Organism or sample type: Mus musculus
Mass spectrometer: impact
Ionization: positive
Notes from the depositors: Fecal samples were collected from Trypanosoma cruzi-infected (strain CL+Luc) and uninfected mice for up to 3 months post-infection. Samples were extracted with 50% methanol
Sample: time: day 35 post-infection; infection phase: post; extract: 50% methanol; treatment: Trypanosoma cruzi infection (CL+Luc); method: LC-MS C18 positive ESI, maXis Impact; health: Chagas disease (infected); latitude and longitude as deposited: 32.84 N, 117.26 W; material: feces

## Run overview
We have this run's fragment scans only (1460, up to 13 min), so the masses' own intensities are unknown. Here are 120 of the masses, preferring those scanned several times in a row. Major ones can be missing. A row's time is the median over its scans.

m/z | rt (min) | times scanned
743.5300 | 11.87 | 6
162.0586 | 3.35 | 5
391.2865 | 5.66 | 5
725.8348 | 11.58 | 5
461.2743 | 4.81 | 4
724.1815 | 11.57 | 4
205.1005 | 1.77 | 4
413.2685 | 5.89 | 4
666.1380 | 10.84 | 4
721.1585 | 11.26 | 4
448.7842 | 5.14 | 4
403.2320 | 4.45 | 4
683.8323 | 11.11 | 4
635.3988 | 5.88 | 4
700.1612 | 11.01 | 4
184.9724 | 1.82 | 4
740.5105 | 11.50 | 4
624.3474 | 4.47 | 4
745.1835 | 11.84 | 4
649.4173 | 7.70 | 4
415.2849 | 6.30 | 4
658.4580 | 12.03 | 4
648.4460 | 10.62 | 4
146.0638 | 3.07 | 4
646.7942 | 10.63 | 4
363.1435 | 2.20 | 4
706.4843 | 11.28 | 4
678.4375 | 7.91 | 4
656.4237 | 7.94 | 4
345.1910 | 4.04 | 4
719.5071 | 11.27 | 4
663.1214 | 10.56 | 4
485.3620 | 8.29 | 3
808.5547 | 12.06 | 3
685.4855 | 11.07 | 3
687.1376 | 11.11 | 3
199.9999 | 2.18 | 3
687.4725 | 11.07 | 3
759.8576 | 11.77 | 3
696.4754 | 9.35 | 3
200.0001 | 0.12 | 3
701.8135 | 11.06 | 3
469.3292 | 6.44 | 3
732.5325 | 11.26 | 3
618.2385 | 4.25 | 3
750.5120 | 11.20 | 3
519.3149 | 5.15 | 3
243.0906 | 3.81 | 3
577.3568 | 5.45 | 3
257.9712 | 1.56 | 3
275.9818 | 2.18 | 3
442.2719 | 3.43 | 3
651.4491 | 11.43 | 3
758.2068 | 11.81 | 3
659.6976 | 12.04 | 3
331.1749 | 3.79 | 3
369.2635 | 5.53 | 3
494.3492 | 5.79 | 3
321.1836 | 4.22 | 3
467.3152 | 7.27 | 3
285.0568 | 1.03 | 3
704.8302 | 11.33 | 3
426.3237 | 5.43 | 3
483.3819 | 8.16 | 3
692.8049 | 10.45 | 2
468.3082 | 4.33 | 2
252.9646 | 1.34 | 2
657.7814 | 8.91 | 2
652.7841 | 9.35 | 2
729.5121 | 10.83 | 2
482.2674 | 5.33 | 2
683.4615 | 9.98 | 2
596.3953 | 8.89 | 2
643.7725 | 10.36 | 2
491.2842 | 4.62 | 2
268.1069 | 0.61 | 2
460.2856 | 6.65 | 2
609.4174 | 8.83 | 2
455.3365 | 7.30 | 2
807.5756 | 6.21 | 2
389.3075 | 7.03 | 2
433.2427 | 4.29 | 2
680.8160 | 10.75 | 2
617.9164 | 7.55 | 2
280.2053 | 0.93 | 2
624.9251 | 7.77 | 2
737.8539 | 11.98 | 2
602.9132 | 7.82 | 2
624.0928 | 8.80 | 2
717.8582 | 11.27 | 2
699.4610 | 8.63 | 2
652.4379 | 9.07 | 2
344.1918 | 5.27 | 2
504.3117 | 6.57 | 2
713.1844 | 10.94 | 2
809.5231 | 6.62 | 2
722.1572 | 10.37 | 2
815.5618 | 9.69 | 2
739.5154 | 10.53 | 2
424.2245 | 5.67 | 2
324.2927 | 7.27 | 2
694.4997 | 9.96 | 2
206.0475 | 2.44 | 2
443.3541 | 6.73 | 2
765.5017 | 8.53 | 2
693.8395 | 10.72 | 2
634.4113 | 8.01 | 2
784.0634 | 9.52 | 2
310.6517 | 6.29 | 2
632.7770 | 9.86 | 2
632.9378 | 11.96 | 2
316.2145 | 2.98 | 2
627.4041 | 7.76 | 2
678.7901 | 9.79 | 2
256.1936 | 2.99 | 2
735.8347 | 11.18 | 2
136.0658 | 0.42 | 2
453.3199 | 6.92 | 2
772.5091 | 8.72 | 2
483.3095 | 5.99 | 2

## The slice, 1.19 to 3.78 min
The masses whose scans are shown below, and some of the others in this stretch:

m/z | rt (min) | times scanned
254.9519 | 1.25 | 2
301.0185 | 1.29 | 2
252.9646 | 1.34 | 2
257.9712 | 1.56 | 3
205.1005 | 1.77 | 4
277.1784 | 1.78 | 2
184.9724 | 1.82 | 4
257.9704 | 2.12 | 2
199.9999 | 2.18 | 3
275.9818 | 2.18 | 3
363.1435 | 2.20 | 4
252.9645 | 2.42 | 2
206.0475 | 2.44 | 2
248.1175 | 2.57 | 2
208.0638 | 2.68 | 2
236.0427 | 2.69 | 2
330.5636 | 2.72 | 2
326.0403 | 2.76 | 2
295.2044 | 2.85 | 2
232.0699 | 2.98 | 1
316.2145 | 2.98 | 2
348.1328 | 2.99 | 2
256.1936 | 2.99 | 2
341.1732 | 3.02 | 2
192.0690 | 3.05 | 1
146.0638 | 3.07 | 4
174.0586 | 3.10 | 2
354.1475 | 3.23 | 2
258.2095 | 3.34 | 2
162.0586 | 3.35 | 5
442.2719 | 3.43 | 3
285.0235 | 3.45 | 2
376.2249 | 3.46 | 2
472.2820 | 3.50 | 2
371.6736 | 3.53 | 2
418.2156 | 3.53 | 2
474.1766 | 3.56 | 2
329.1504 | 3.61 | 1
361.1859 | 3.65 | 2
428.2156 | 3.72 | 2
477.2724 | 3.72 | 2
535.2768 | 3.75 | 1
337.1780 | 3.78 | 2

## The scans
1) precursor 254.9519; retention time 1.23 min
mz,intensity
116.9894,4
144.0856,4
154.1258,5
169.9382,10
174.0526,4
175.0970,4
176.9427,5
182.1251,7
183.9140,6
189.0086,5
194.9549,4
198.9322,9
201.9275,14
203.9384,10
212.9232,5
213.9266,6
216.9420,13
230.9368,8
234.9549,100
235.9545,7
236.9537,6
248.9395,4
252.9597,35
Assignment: Reads as inorganic or metal-containing ion.

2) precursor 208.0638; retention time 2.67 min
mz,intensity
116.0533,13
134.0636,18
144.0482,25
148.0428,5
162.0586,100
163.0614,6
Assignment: C7H14NO4S+; most likely C7H13NO4S as [M+H]+. No structure assigned. Class: Carboxylic acids and derivatives.
Peak formulas, by exact mass: m/z 116.0533 C5H10NS+; m/z 134.0636 C5H12NOS+; m/z 144.0482 C6H10NOS+; m/z 148.0428 C5H10NO2S+; m/z 162.0586 C6H12NO2S+

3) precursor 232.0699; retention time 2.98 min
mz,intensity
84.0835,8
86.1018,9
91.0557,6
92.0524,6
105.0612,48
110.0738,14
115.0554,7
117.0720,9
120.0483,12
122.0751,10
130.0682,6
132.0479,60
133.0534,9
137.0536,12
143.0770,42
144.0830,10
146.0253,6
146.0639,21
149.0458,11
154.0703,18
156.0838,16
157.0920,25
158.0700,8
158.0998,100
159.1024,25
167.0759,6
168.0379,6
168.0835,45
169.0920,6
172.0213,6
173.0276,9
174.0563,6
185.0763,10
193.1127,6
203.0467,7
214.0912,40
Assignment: Formula: undetermined. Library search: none.

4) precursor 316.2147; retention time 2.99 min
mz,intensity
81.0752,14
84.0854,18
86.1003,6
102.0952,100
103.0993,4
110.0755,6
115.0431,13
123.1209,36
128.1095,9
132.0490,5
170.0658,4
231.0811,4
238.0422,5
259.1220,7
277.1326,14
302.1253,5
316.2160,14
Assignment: The ion is C16H30NO5+. This scan alone may not settle the call. Some main peaks are unassigned, so the spectrum may be mixed.

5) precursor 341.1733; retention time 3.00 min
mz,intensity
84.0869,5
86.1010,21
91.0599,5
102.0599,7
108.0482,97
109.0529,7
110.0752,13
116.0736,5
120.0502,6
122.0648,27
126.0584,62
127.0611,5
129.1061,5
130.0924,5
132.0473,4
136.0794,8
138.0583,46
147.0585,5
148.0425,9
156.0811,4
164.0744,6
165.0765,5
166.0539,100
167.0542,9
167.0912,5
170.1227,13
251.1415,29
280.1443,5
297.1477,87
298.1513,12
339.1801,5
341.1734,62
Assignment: Reads as metal adduct ion.

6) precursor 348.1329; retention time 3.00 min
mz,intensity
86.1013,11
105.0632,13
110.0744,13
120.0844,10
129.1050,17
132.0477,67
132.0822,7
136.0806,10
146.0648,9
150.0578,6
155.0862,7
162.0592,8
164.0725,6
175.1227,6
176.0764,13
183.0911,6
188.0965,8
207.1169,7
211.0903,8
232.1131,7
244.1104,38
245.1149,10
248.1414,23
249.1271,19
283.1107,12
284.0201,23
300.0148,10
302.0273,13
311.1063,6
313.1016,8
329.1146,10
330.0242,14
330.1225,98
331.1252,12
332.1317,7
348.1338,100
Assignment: Precursor loses H2O to 330.1225. Formula: undetermined. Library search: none.

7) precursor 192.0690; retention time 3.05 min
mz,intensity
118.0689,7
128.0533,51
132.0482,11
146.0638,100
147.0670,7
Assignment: [M+H]+ of C7H13NO3S; best candidate, uncertain: N-acetyl-dl-methionine, CSCCC(NC(C)=O)C(=O)O.
Peak formulas, by exact mass: m/z 118.0689 C5H12NS+; m/z 128.0533 C6H10NS+; m/z 132.0482 C5H10NOS+; m/z 146.0638 C6H12NOS+
Structure candidates for C7H13NO3S [M+H]+, most likely first: 52% N-acetyl-dl-methionine, CSCCC(NC(C)=O)C(=O)O; 5% CC(=O)CNC(CCS)C(=O)O; 43% not listed

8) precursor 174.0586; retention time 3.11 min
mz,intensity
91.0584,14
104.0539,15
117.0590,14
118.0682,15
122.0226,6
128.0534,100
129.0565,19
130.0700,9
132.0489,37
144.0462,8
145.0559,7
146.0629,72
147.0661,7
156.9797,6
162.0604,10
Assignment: Appears at about the same time as scan 7, and together they fit one molecule, C7H13NO3S, as [M+H]+ there and [M+H-H2O]+ here. The ion is then C7H12NO2S+.
Peak formulas, by exact mass: m/z 91.0584 C4H11S+; m/z 104.0539 C4H10NS+; m/z 118.0682 C5H12NS+; m/z 128.0534 C6H10NS+; m/z 130.0700 C6H12NS+; m/z 132.0489 C5H10NOS+; m/z 146.0629 C6H12NOS+

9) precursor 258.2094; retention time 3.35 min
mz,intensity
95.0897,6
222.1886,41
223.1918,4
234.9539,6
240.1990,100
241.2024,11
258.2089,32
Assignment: C14H28NO3+; most likely C14H27NO3 as [M+H]+. No structure assigned.
Peak formulas, by exact mass: m/z 222.1886 C14H24NO+; m/z 240.1990 C14H26NO2+; m/z 258.2089 C14H28NO3+ precursor
Structure candidates for C14H27NO3 [M+H]+, most likely first: 13% CC1NC(CCCCCCCC(=O)O)CCC1O; 87% not listed

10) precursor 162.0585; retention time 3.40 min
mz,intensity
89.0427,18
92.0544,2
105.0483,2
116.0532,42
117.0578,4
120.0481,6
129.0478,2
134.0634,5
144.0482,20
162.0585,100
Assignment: C6H12NO2S+; most likely C6H11NO2S as [M+H]+. No structure assigned.
Peak formulas, by exact mass: m/z 89.0427 C4H9S+; m/z 92.0544 C3H10NS+; m/z 116.0532 C5H10NS+; m/z 120.0481 C4H10NOS+; m/z 134.0634 C5H12NOS+; m/z 144.0482 C6H10NOS+; m/z 162.0585 C6H12NO2S+ precursor

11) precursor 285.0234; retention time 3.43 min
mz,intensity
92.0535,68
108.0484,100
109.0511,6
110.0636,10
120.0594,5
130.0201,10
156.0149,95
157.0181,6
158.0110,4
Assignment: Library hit: Sulfachloropyridazine; C10H9ClN4O2S; [M+H]+; n1nc(NS(=O)(=O)c2ccc(N)cc2)ccc1Cl. Class: Benzene and substituted derivatives.

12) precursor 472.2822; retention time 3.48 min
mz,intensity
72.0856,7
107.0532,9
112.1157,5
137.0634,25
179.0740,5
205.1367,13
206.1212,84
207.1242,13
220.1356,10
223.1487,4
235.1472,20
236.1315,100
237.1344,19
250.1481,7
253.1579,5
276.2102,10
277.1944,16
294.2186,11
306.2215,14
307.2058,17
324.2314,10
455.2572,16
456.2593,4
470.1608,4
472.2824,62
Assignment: C26H38N3O5+; most likely C26H37N3O5 as [M+H]+. No structure assigned. Class: Phenols.
Peak formulas, by exact mass: m/z 205.1367 C12H17N2O+; m/z 220.1356 C13H18NO2+; m/z 223.1487 C17H19+; m/z 235.1472 C13H19N2O2+; m/z 276.2102 C16H26N3O+; m/z 294.2186 C16H28N3O2+; m/z 455.2572 C26H35N2O5+; m/z 472.2824 C26H38N3O5+ precursor
Structure candidates for C26H37N3O5 [M+H]+, most likely first: 12% COc1cc(CCC(=O)NCCCN(CCCCN)C(=O)CCc2ccc(O)cc2)ccc1O (in silico); 5% COc1cc(CCC(=O)N(CCCCN)CCCNC(=O)CCc2ccc(O)cc2)ccc1O (in silico); 83% not listed

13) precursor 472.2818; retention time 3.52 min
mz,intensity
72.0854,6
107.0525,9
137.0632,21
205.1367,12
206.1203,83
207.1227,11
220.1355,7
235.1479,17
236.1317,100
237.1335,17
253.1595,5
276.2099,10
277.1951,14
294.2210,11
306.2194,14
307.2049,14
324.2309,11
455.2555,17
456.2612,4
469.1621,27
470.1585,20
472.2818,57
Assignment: C26H38N3O5+; most likely C26H37N3O5 as [M+H]+. No structure assigned. Class: Phenols.
Peak formulas, by exact mass: m/z 205.1367 C12H17N2O+; m/z 206.1203 C12H16NO2+; m/z 220.1355 C13H18NO2+; m/z 253.1595 C18H21O+; m/z 276.2099 C16H26N3O+; m/z 306.2194 C17H28N3O2+; m/z 324.2309 C17H30N3O3+; m/z 455.2555 C26H35N2O5+; m/z 472.2818 C26H38N3O5+ precursor
Structure candidates for C26H37N3O5 [M+H]+, most likely first: 12% COc1cc(CCC(=O)NCCCN(CCCCN)C(=O)CCc2ccc(O)cc2)ccc1O (in silico); 5% COc1cc(CCC(=O)N(CCCCN)CCCNC(=O)CCc2ccc(O)cc2)ccc1O (in silico); 83% not listed

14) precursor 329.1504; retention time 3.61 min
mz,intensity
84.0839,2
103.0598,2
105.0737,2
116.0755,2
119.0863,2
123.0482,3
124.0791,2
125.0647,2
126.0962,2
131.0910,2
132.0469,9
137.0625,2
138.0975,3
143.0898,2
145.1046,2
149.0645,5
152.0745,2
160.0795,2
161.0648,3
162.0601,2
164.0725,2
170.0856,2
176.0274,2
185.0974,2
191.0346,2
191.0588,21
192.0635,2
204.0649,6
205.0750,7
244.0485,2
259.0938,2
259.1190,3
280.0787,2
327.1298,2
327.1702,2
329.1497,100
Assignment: The ion is C16H22N2NaO4+. This ion alone may not settle the call.
Peak formulas, by exact mass: m/z 119.0863 C9H11+; m/z 164.0725 C9H10NO2+; m/z 185.0974 C13H13O+; m/z 191.0346 C10H7O4+; m/z 259.0938 C13H16NaO4+; m/z 329.1497 C16H22N2NaO4+ precursor

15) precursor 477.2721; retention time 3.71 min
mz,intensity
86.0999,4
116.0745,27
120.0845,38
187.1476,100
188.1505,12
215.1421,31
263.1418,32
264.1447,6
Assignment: C24H37N4O6+; most likely C24H36N4O6 as [M+H]+. No structure assigned.
Peak formulas, by exact mass: m/z 187.1476 C14H19+; m/z 215.1421 C10H19N2O3+; m/z 263.1418 C14H19N2O3+
Structure candidates for C24H36N4O6 [M+H]+, most likely first: 13% CCC(C)C(NC(=O)C(N)C(C)O)C(=O)NC(Cc1ccccc1)C(=O)N1CCCC1C(=O)O (in silico); 8% CC(C)CC(NC(=O)C(N)C(C)O)C(=O)NC(Cc1ccccc1)C(=O)N1CCCC1C(=O)O (in silico); 79% not listed

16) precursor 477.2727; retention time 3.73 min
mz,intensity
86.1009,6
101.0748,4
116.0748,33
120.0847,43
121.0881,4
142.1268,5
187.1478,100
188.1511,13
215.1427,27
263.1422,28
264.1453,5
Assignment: C24H37N4O6+; most likely C24H36N4O6 as [M+H]+. No structure assigned. Class: Polypeptides.
Peak formulas, by exact mass: m/z 187.1478 C14H19+; m/z 263.1422 C14H19N2O3+
Structure candidates for C24H36N4O6 [M+H]+, most likely first: 13% CCC(C)C(NC(=O)C(N)C(C)O)C(=O)NC(Cc1ccccc1)C(=O)N1CCCC1C(=O)O (in silico); 8% CC(C)CC(NC(=O)C(N)C(C)O)C(=O)NC(Cc1ccccc1)C(=O)N1CCCC1C(=O)O (in silico); 79% not listed

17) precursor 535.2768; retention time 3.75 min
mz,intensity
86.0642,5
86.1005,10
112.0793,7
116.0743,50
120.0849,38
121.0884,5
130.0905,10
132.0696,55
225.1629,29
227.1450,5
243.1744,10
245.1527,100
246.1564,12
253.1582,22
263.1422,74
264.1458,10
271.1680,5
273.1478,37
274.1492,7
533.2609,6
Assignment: C26H39N4O8+; most likely C26H38N4O8 as [M+H]+. No structure assigned. Class: Polypeptides.
Peak formulas, by exact mass: m/z 225.1629 C12H21N2O2+; m/z 227.1450 C16H19O+; m/z 245.1527 C11H21N2O4+; m/z 271.1680 C13H23N2O4+

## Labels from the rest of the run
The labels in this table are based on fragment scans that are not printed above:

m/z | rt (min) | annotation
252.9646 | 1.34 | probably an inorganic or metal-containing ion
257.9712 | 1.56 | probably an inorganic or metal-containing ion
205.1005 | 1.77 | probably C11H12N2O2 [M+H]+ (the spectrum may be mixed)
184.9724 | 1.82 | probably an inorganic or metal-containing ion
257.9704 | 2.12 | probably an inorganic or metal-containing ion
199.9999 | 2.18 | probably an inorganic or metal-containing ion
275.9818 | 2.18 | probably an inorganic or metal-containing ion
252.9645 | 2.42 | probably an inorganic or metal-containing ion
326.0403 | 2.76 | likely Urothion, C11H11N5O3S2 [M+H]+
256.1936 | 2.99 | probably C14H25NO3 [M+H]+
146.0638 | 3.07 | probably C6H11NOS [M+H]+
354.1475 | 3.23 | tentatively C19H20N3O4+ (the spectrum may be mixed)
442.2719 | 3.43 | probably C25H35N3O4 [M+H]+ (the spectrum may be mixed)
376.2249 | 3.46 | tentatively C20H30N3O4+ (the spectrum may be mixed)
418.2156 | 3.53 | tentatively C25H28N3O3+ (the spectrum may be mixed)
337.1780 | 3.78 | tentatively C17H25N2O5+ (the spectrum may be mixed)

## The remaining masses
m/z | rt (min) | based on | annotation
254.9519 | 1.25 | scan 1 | probably an inorganic or metal-containing ion
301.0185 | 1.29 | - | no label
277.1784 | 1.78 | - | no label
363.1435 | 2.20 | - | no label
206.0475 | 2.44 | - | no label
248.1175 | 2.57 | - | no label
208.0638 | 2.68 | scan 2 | probably C7H13NO4S [M+H]+
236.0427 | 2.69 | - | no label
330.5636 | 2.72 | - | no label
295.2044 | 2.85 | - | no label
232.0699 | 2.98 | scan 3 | no label
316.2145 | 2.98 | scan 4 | probably C16H30NO5+ (the spectrum may be mixed)
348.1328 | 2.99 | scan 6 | no label
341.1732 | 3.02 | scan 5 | probably a metal adduct ion
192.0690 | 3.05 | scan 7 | tentatively N-acetyl-dl-methionine, C7H13NO3S [M+H]+
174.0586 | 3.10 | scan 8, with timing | probably [M+H-H2O]+ of the molecule that gives 192.0690 (tentatively N-acetyl-dl-methionine)
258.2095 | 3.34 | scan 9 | probably C14H27NO3 [M+H]+
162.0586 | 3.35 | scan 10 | probably C6H11NO2S [M+H]+
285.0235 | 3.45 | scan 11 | putatively Sulfachloropyridazine, C10H9ClN4O2S [M+H]+, often an added standard
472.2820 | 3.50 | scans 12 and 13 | probably C26H37N3O5 [M+H]+
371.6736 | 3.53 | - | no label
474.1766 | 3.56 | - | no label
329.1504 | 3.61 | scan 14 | probably C16H22N2NaO4+
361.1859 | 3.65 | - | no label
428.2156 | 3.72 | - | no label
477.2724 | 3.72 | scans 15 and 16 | probably C24H36N4O6 [M+H]+
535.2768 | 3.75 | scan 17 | probably C26H38N4O8 [M+H]+

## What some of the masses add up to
- At 3.05 min, 2 masses probably come from one molecule, tentatively N-acetyl-dl-methionine (C7H13NO3S): 192.0690 [M+H]+ and 174.0586 [M+H-H2O]+.